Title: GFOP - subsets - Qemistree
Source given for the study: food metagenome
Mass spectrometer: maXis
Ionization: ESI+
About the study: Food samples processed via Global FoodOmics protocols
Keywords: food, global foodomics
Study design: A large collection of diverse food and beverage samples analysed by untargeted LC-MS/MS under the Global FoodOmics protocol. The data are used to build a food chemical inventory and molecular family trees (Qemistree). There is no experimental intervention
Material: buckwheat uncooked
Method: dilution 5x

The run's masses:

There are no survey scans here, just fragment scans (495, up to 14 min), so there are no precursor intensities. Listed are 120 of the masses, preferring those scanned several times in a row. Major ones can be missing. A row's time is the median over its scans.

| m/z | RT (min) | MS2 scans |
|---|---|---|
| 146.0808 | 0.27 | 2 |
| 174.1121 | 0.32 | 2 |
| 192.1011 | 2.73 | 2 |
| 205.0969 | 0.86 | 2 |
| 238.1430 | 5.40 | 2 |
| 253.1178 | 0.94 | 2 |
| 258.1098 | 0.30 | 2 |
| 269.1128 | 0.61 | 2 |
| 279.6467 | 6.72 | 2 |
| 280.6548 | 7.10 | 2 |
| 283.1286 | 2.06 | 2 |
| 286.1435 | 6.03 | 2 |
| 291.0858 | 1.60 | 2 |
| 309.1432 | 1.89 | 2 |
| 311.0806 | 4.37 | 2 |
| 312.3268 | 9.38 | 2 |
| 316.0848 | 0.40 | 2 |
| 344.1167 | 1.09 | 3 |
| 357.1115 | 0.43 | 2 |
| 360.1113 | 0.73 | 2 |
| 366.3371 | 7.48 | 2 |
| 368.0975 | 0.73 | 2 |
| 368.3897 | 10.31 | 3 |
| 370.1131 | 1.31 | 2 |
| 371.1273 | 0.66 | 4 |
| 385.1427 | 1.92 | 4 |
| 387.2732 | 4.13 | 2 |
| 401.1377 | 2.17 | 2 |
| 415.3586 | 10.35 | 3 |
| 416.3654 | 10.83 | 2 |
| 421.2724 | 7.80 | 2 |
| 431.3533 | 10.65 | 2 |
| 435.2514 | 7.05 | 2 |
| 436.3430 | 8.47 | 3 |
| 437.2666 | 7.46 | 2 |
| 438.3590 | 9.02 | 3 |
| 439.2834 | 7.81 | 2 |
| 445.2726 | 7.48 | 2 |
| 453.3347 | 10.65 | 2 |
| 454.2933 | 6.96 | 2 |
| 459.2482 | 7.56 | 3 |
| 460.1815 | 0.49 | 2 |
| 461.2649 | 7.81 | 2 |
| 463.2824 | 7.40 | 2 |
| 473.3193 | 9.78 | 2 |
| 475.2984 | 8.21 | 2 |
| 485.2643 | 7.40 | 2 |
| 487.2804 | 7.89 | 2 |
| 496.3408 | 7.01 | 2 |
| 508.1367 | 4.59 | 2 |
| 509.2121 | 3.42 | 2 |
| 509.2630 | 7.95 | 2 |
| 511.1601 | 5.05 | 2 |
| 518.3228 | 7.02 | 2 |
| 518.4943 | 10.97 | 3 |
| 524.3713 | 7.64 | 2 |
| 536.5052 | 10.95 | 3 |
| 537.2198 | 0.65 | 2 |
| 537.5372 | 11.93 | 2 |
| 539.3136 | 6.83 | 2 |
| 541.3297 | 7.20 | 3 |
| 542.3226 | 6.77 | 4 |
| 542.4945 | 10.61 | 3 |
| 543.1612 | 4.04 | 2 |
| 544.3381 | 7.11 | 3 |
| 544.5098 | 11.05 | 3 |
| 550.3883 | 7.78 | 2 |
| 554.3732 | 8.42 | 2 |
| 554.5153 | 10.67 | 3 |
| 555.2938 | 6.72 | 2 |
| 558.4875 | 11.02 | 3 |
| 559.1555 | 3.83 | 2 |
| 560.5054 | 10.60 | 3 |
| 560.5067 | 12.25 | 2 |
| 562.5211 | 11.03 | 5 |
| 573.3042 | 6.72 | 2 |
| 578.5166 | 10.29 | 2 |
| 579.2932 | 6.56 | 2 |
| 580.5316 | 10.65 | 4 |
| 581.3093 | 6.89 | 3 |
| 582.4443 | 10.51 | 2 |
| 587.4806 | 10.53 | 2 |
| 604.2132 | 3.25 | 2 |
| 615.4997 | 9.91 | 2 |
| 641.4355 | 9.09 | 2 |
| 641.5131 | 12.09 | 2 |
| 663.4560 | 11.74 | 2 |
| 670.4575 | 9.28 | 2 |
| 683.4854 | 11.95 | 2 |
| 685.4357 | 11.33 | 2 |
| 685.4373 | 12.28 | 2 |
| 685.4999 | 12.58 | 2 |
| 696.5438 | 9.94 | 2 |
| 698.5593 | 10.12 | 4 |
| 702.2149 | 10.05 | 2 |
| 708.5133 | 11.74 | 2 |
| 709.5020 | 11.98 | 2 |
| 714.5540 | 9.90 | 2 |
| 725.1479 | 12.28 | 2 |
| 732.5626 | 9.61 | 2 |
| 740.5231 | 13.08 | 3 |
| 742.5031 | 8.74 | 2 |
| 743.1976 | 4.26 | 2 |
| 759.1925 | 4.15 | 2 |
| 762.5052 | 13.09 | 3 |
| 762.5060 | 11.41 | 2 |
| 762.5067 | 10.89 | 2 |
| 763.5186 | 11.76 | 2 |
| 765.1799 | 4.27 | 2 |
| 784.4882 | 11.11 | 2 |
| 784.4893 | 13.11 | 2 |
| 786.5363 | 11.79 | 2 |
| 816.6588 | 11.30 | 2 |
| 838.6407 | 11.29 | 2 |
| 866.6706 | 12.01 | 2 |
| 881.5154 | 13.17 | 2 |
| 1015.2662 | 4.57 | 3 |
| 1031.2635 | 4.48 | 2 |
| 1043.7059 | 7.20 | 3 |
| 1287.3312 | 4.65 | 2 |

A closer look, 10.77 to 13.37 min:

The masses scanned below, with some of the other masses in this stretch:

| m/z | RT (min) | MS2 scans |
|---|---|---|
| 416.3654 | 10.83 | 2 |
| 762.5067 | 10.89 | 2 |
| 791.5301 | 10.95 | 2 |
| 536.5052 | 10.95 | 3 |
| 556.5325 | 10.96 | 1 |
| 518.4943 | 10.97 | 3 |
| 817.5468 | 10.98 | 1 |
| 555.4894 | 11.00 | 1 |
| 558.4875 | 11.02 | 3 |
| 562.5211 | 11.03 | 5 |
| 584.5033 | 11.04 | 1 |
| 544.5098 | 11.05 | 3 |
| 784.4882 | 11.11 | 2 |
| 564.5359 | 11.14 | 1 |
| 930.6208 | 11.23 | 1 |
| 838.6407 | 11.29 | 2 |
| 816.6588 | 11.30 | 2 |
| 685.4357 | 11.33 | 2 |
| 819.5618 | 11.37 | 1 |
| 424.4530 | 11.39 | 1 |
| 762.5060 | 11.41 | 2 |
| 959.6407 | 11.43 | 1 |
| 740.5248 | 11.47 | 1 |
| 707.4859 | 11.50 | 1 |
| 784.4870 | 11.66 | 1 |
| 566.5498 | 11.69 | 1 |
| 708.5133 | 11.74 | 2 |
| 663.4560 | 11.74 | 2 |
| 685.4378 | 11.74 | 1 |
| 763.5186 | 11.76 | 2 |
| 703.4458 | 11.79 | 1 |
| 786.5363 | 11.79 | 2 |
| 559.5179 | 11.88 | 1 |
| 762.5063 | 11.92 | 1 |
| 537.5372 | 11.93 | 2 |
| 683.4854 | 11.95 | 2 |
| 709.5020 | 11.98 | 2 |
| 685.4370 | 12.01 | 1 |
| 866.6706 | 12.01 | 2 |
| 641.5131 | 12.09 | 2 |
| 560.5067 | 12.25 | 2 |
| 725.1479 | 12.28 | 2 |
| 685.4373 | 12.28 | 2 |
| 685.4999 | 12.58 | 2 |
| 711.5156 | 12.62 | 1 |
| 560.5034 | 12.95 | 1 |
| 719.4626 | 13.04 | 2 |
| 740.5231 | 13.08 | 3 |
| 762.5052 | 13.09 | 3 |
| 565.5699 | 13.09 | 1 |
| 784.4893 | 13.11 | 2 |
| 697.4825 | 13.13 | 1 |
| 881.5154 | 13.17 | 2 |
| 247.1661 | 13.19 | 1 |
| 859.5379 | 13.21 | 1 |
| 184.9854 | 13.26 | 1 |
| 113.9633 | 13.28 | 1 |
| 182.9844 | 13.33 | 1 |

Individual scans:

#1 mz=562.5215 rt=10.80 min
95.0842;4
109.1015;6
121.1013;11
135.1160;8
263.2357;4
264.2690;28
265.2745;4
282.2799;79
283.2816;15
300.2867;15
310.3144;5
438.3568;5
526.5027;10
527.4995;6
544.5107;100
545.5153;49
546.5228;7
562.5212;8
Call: Tentatively the lipid Cer 36:3;O2 (C36H67NO3, [M+H]+). Confidence 0.55.
Peak formulas, by exact mass: 95.0842 C7H11+ | 109.1015 C8H13+ | 121.1013 C9H13+ | 135.1160 C10H15+ | 264.2690 C18H34N+ | 282.2799 C18H36NO+ | 300.2867 C18H38NO2+ | 544.5107 C36H66NO2+ (loss of H2O) | 562.5212 C36H68NO3+ precursor

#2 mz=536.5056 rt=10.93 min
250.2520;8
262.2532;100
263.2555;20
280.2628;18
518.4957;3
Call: Tentatively the lipid Cer 34:2;O2 (C34H65NO3, [M+H]+). Confidence 0.54.
Peak formulas, by exact mass: 250.2520 C17H32N+ | 262.2532 C18H32N+ | 280.2628 C18H34NO+

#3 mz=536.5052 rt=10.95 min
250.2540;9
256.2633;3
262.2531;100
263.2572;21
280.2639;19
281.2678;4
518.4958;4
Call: Tentatively the lipid Cer 34:2;O2 (C34H65NO3, [M+H]+). Confidence 0.54.
Peak formulas, by exact mass: 250.2540 C17H32N+ | 262.2531 C18H32N+ | 280.2639 C18H34NO+

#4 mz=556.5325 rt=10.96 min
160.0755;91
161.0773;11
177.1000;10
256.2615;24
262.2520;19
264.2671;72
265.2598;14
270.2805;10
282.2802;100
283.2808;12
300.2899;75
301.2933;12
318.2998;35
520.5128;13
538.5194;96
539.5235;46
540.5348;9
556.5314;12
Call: Tentatively the lipid Cer 34:0;O3 (C34H69NO4, [M+H]+). Confidence 0.69.
Peak formulas, by exact mass: 256.2615 C16H34NO+ | 262.2520 C18H32N+ | 264.2671 C18H34N+ | 270.2805 C17H36NO+ | 282.2802 C18H36NO+ | 300.2899 C18H38NO2+ | 318.2998 C18H40NO3+ | 538.5194 C34H68NO3+ (loss of H2O) | 556.5314 C34H70NO4+ precursor

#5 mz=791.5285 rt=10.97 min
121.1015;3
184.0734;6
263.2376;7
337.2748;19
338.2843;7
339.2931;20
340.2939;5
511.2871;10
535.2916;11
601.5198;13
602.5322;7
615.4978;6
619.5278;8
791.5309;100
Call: Precursor loses C6H8O6 to 615.4978. Small ions: 121.1015 C9H13+.

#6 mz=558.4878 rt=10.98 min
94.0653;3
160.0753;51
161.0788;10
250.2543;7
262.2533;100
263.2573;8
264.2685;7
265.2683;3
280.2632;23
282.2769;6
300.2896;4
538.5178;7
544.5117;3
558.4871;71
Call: Comes out with scan 2, and together they fit one molecule, C34H65NO3, as [M+H]+ there and [M+Na]+ here. Without that clue: Ion C36H64NO3+, likely [M+H]+ of C36H63NO3; structure open. Confidence 0.83.
Peak formulas, by exact mass: 160.0753 C10H10NO+ | 250.2543 C17H32N+ | 262.2533 C18H32N+ | 264.2685 C18H34N+ | 280.2632 C18H34NO+ | 282.2769 C18H36NO+ | 558.4871 C36H64NO3+ precursor

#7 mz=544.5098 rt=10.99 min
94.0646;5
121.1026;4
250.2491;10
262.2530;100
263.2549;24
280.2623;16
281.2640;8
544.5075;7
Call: Comes out with scan 1, and the two masses fit one molecule, C36H67NO3, as [M+H]+ there and [M+H-H2O]+ here. Tentatively the lipid Cer 36:3;O2 (C36H67NO3, [M+H-H2O]+). Confidence 0.60.
Peak formulas, by exact mass: 94.0646 C6H8N+ | 262.2530 C18H32N+ | 280.2623 C18H34NO+ | 544.5075 C36H66NO2+ precursor

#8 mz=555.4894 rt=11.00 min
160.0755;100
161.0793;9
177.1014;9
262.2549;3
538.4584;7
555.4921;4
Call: [M+H]+ of C36H62N2O2; probably N-[2-(5-hydroxy-1H-indol-3-yl)ethyl]hexacosanamide, CCCCCCCCCCCCCCCCCCCCCCCCCC(=O)NCCc1c[nH]c2ccc(O)cc12 or a near isomer. Confidence 0.72.
Peak formulas, by exact mass: 160.0755 C10H10NO+ | 177.1014 C10H13N2O+ | 538.4584 C36H60NO2+ (loss of NH3) | 555.4921 C36H63N2O2+ precursor

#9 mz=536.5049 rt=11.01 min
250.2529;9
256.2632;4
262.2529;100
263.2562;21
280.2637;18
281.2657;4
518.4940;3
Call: Tentatively the lipid Cer 34:2;O2 (C34H65NO3, [M+H]+). Confidence 0.54.
Peak formulas, by exact mass: 250.2529 C17H32N+ | 262.2529 C18H32N+ | 280.2637 C18H34NO+

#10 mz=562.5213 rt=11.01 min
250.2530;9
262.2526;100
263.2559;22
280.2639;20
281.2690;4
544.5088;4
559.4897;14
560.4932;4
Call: Likely the lipid Cer 36:3;O2 (C36H67NO3, [M+H]+). Confidence 0.77.
Peak formulas, by exact mass: 250.2530 C17H32N+ | 262.2526 C18H32N+ | 280.2639 C18H34NO+ | 544.5088 C36H66NO2+ (loss of H2O)

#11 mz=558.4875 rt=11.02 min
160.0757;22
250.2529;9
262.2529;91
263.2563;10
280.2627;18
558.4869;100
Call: Comes out with scan 2, and the two masses fit one molecule, C34H65NO3, as [M+H]+ there and [M+Na]+ here. Going by this scan only: Ion C36H64NO3+, likely [M+H]+ of C36H63NO3; structure open. Confidence 0.88.
Peak formulas, by exact mass: 160.0757 C10H10NO+ | 250.2529 C17H32N+ | 262.2529 C18H32N+ | 280.2627 C18H34NO+ | 558.4869 C36H64NO3+ precursor

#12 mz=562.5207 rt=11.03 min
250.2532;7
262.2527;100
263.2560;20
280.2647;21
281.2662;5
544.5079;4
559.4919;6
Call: Likely the lipid Cer 36:3;O2 (C36H67NO3, [M+H]+). Confidence 0.77.
Peak formulas, by exact mass: 250.2532 C17H32N+ | 262.2527 C18H32N+ | 280.2647 C18H34NO+

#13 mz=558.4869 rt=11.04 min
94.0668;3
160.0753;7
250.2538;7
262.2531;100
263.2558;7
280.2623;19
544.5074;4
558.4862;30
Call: Elutes with scan 2, and together they fit one molecule, C34H65NO3, as [M+H]+ there and [M+Na]+ here. Without that clue: Ion C36H64NO3+, likely [M+H]+ of C36H63NO3; structure open. Confidence 0.89. Class: Fatty Acyls.
Peak formulas, by exact mass: 160.0753 C10H10NO+ | 250.2538 C17H32N+ | 262.2531 C18H32N+ | 280.2623 C18H34NO+ | 558.4862 C36H64NO3+ precursor

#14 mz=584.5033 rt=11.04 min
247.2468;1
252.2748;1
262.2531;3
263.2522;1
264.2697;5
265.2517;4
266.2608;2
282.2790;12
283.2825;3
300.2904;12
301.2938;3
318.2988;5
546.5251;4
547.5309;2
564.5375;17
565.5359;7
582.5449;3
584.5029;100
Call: Elutes with scan 10, and together they fit one molecule, C36H67NO3, as [M+H]+ there and [M+Na]+ here. Going by this scan only: Best ion formula, uncertain: C38H66NO3+. A better scan would help confirm this. Confidence 0.70.
Peak formulas, by exact mass: 262.2531 C18H32N+ | 264.2697 C18H34N+ | 265.2517 C18H33O+ | 282.2790 C18H36NO+ | 300.2904 C18H38NO2+ | 318.2988 C18H40NO3+ | 584.5029 C38H66NO3+ precursor

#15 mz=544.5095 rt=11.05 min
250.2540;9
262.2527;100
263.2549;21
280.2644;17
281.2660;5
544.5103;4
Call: Appears at about the same time as scan 10, and the two masses fit one molecule, C36H67NO3, as [M+H]+ there and [M+H-H2O]+ here. Tentatively the lipid Cer 36:3;O2 (C36H67NO3, [M+H-H2O]+). Confidence 0.60.
Peak formulas, by exact mass: 250.2540 C17H32N+ | 262.2527 C18H32N+ | 280.2644 C18H34NO+ | 544.5103 C36H66NO2+ precursor

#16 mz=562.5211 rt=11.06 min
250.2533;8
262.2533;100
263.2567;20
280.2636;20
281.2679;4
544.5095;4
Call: Likely the lipid Cer 36:3;O2 (C36H67NO3, [M+H]+). Confidence 0.78.
Peak formulas, by exact mass: 250.2533 C17H32N+ | 262.2533 C18H32N+ | 280.2636 C18H34NO+

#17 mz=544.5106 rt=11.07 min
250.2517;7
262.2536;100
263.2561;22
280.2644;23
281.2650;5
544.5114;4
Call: Elutes with scan 10, and the two masses fit one molecule, C36H67NO3, as [M+H]+ there and [M+H-H2O]+ here. Tentatively the lipid Cer 36:3;O2 (C36H67NO3, [M+H-H2O]+). Confidence 0.60.
Peak formulas, by exact mass: 250.2517 C17H32N+ | 262.2536 C18H32N+ | 280.2644 C18H34NO+ | 544.5114 C36H66NO2+ precursor

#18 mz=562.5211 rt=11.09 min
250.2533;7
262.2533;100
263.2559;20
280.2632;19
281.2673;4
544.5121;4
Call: Likely the lipid Cer 36:3;O2 (C36H67NO3, [M+H]+). Confidence 0.78.
Peak formulas, by exact mass: 250.2533 C17H32N+ | 262.2533 C18H32N+ | 280.2632 C18H34NO+

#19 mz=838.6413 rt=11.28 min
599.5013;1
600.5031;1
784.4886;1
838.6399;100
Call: Tentatively the lipid HexCer 40:1;O4 (C46H89NO10, [M+Na]+). This ion alone may not settle the call. Confidence 0.61.
Peak formulas, by exact mass: 599.5013 C37H68NaO4+ | 838.6399 C46H89NNaO10+ precursor

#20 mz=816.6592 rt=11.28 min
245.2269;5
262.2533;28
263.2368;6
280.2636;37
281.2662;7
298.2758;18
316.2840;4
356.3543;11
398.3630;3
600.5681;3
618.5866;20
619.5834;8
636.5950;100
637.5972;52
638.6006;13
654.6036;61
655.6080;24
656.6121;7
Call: Appears at about the same time as scan 19, and the two masses fit one molecule, C46H89NO10, as [M+Na]+ there and [M+H]+ here. Tentatively the lipid HexCer 40:1;O4 (C46H89NO10, [M+H]+). A better scan would help confirm this. Confidence 0.62.
Peak formulas, by exact mass: 245.2269 C18H29+ | 262.2533 C18H32N+ | 263.2368 C18H31O+ | 280.2636 C18H34NO+ | 298.2758 C18H36NO2+ | 356.3543 C22H46NO2+ | 619.5834 C44H75O+ | 636.5950 C40H78NO4+ | 654.6036 C40H80NO5+

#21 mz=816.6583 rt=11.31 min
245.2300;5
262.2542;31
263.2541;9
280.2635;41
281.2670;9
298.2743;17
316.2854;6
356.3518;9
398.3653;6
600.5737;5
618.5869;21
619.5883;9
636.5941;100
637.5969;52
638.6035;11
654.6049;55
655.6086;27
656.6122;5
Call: Comes out with scan 19, and together they fit one molecule, C46H89NO10, as [M+Na]+ there and [M+H]+ here. Tentatively the lipid HexCer 40:1;O4 (C46H89NO10, [M+H]+). Confidence 0.67.
Peak formulas, by exact mass: 262.2542 C18H32N+ | 280.2635 C18H34NO+ | 298.2743 C18H36NO2+ | 316.2854 C18H38NO3+ | 356.3518 C22H46NO2+ | 636.5941 C40H78NO4+ | 638.6035 C40H80NO4+ | 654.6049 C40H80NO5+

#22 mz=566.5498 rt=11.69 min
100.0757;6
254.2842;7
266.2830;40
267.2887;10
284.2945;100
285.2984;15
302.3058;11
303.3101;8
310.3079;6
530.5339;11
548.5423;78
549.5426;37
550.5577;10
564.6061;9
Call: Tentatively the lipid Cer 36:1;O2 (C36H71NO3, [M+H]+). Confidence 0.56.
Peak formulas, by exact mass: 100.0757 C5H10NO+ | 254.2842 C17H36N+ | 266.2830 C18H36N+ | 284.2945 C18H38NO+ | 302.3058 C18H40NO2+ | 310.3079 C20H40NO+ | 548.5423 C36H70NO2+ (loss of H2O)

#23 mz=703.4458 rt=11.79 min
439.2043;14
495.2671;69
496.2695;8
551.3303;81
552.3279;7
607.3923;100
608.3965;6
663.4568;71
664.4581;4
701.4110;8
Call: Best ion formula, uncertain: C42H65NaO5P+. Confidence 0.87.
Peak formulas, by exact mass: 439.2043 C26H32O4P+ | 495.2671 C30H40O4P+ | 551.3303 C34H48O4P+ | 663.4568 C42H64O4P+ (loss of HNaO)

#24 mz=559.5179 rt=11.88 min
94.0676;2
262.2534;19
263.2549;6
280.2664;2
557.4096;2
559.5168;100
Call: Tentatively N-[2-(hexadecanoylamino)ethyl]hexadecanamide, CCCCCCCCCCCCCCCC(=O)NCCNC(=O)CCCCCCCCCCCCCCC or a related isomer (C34H68N2O2, [M+Na]+). This ion alone may not settle the call. Confidence 0.62.
Peak formulas, by exact mass: 262.2534 C18H32N+ | 559.5168 C34H68N2NaO2+ precursor

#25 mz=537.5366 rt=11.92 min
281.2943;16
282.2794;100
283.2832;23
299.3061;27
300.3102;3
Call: Appears at about the same time as scan 24, and the two masses fit one molecule, C34H68N2O2, as [M+Na]+ there and [M+H]+ here. Tentatively N-[2-(hexadecanoylamino)ethyl]hexadecanamide, CCCCCCCCCCCCCCCC(=O)NCCNC(=O)CCCCCCCCCCCCCCC or a related isomer (C34H68N2O2, [M+H]+). Confidence 0.68.
Peak formulas, by exact mass: 281.2943 C18H37N2+ | 282.2794 C18H36NO+ | 299.3061 C18H39N2O+

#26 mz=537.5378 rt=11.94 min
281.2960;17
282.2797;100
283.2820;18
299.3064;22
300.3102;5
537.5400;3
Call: Appears at about the same time as scan 24, and the two masses fit one molecule, C34H68N2O2, as [M+Na]+ there and [M+H]+ here. Tentatively N-[2-(hexadecanoylamino)ethyl]hexadecanamide, CCCCCCCCCCCCCCCC(=O)NCCNC(=O)CCCCCCCCCCCCCCC or a related isomer (C34H68N2O2, [M+H]+). Confidence 0.68. Class: Fatty Acyls.
Peak formulas, by exact mass: 281.2960 C18H37N2+ | 282.2797 C18H36NO+ | 299.3064 C18H39N2O+ | 537.5400 C34H69N2O2+ precursor

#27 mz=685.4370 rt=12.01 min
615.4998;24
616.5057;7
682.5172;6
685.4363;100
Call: Best ion formula, uncertain: C42H63NaO4P+. This ion alone may not settle the call.

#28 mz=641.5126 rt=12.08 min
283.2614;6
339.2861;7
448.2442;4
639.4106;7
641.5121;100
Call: Best ion formula, uncertain: C41H69O5+. Confidence 0.55.
Peak formulas, by exact mass: 283.2614 C18H35O2+ | 339.2861 C21H39O3+ | 641.5121 C41H69O5+ precursor

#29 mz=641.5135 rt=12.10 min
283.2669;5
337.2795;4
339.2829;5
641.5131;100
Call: Best ion formula, uncertain: C41H69O5+. A better scan would help confirm this.

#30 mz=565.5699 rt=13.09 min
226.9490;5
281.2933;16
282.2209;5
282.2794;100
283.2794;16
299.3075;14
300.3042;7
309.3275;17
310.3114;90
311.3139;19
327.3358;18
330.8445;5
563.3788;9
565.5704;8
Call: Tentatively N-[2-(hexadecanoylamino)ethyl]octadecanamide, CCCCCCCCCCCCCCCCCC(=O)NCCNC(=O)CCCCCCCCCCCCCCC or a related isomer (C36H72N2O2, [M+H]+). Confidence 0.63. Class: Fatty Acyls.
Peak formulas, by exact mass: 281.2933 C18H37N2+ | 282.2794 C18H36NO+ | 299.3075 C18H39N2O+ | 309.3275 C20H41N2+ | 310.3114 C20H40NO+ | 327.3358 C20H43N2O+ | 565.5704 C36H73N2O2+ precursor

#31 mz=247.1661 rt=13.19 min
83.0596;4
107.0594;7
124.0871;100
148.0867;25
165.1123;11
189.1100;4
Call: Best ion formula, uncertain: C12H19N6+. Confidence 0.74.
Peak formulas, by exact mass: 83.0596 C4H7N2+ | 107.0594 C6H7N2+ | 124.0871 C6H10N3+ | 148.0867 C8H10N3+ (loss of C4H9N3) | 165.1123 C8H13N4+ (loss of C4H6N2)

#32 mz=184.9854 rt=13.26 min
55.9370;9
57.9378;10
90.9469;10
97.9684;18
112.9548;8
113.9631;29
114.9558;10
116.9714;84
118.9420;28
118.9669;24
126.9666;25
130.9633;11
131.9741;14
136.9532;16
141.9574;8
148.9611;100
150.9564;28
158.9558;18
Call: Likely inorganic or metal-containing ion. Confidence 0.80.

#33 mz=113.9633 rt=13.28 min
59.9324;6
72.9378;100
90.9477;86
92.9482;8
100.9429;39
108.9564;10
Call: Likely inorganic or metal-containing ion. Confidence 0.80.

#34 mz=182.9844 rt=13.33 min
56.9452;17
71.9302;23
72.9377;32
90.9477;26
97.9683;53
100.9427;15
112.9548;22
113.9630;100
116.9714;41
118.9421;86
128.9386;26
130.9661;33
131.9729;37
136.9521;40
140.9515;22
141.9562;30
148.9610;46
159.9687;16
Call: Likely inorganic or metal-containing ion. Confidence 0.80.

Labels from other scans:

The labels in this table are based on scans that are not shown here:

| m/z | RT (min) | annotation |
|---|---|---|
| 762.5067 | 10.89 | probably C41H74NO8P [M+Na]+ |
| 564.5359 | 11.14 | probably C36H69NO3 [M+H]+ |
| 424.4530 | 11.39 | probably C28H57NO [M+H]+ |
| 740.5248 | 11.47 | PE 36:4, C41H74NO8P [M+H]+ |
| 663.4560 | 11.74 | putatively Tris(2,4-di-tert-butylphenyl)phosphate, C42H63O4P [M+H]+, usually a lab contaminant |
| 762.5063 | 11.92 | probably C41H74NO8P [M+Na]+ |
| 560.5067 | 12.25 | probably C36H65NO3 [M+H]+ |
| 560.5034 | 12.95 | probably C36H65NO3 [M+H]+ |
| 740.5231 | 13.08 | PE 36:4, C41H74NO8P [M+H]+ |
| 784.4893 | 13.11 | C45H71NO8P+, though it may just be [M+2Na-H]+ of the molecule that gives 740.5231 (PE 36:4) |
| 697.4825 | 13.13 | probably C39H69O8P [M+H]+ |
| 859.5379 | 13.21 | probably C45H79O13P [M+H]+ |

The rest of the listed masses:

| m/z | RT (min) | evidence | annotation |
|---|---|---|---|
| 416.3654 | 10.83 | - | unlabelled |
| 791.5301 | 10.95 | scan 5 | unlabelled |
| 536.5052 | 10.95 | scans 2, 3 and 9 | tentatively Cer 34:2;O2, C34H65NO3 [M+H]+ |
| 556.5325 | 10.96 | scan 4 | tentatively Cer 34:0;O3, C34H69NO4 [M+H]+ |
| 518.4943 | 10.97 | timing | probably [M+H-H2O]+ of the molecule that gives 536.5052 (tentatively Cer 34:2;O2) |
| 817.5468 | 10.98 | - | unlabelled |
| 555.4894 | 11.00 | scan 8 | likely N-[2-(5-hydroxy-1H-indol-3-yl)ethyl]hexacosanamide or an isomer, C36H62N2O2 [M+H]+ |
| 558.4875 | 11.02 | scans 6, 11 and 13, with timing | probably C36H63NO3 [M+H]+, though it may just be [M+Na]+ of the molecule that gives 536.5052 (tentatively Cer 34:2;O2) |
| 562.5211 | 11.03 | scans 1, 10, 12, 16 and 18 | likely Cer 36:3;O2, C36H67NO3 [M+H]+ |
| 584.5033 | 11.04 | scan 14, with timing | tentatively C38H66NO3+, though it may just be [M+Na]+ of the molecule that gives 562.5211 (likely Cer 36:3;O2) |
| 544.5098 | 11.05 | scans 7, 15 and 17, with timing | probably [M+H-H2O]+ of the molecule that gives 562.5211 (likely Cer 36:3;O2) |
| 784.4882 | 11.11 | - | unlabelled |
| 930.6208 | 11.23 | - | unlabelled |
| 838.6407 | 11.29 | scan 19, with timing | probably [M+Na]+ of the molecule that gives 816.6588 (tentatively HexCer 40:1;O4) |
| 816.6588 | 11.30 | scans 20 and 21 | tentatively HexCer 40:1;O4, C46H89NO10 [M+H]+ |
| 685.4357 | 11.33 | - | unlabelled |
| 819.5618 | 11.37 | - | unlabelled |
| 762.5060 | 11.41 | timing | probably [M+Na]+ of the molecule that gives 740.5248 (PE 36:4) |
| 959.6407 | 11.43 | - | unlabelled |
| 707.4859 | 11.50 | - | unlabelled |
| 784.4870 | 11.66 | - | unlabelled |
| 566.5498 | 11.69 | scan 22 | tentatively Cer 36:1;O2, C36H71NO3 [M+H]+ |
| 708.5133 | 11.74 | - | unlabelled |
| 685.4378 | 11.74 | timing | probably [M+Na]+ of the molecule that gives 663.4560 (putatively Tris(2,4-di-tert-butylphenyl)phosphate), usually a lab contaminant |
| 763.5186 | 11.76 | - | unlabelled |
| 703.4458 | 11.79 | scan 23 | tentatively C42H65NaO5P+ |
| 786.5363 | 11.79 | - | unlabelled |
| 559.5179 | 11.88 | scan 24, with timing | probably [M+Na]+ of the molecule that gives 537.5372 (tentatively N-[2-(hexadecanoylamino)ethyl]hexadecanamide or an isomer), usually a lab contaminant |
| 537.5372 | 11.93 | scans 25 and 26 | tentatively N-[2-(hexadecanoylamino)ethyl]hexadecanamide or an isomer, C34H68N2O2 [M+H]+, usually a lab contaminant |
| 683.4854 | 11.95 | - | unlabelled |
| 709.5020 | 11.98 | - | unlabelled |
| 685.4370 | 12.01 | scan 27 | tentatively C42H63NaO4P+ |
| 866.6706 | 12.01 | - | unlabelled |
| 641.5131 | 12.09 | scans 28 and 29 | tentatively C41H69O5+ |
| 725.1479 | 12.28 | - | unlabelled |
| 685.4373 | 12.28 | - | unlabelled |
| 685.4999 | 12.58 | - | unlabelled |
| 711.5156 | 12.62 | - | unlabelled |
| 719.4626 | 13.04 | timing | probably [M+Na]+ of the molecule that gives 697.4825 (C39H69O8P) |
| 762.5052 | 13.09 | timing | probably [M+Na]+ of the molecule that gives 740.5231 (PE 36:4) |
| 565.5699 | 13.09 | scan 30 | tentatively N-[2-(hexadecanoylamino)ethyl]octadecanamide or an isomer, C36H72N2O2 [M+H]+, usually a lab contaminant |
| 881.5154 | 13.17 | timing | probably [M+Na]+ of the molecule that gives 859.5379 (C45H79O13P) |
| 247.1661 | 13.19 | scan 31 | tentatively C12H19N6+ |
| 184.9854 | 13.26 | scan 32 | probably an inorganic or metal-containing ion |
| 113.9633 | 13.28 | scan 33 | probably an inorganic or metal-containing ion |
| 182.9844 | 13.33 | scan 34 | probably an inorganic or metal-containing ion |

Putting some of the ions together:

- At 10.95 min, 2 masses probably come from one molecule, tentatively Cer 34:2;O2 (C34H65NO3): 536.5052 [M+H]+ and 518.4943 [M+H-H2O]+.
- At 11.03 min, 2 masses probably come from one molecule, likely Cer 36:3;O2 (C36H67NO3): 562.5211 [M+H]+ and 544.5098 [M+H-H2O]+.
- At 11.30 min, 2 masses probably come from one molecule, tentatively HexCer 40:1;O4 (C46H89NO10): 816.6588 [M+H]+ and 838.6407 [M+Na]+.
- At 11.47 min, 2 masses probably come from one molecule, PE 36:4 (C41H74NO8P): 740.5248 [M+H]+ and 762.5060 [M+Na]+.
- At 11.74 min, 2 masses probably come from one molecule, putatively Tris(2,4-di-tert-butylphenyl)phosphate (C42H63O4P), usually a lab contaminant: 663.4560 [M+H]+ and 685.4378 [M+Na]+.
- At 11.93 min, 2 masses probably come from one molecule, tentatively N-[2-(hexadecanoylamino)ethyl]hexadecanamide or an isomer (C34H68N2O2), usually a lab contaminant: 537.5372 [M+H]+ and 559.5179 [M+Na]+.
- At 13.08 min, 2 masses probably come from one molecule, PE 36:4 (C41H74NO8P): 740.5231 [M+H]+ and 762.5052 [M+Na]+.
- At 13.13 min, 2 masses probably come from one molecule, C39H69O8P: 697.4825 [M+H]+ and 719.4626 [M+Na]+.
- At 13.21 min, 2 masses probably come from one molecule, C45H79O13P: 859.5379 [M+H]+ and 881.5154 [M+Na]+.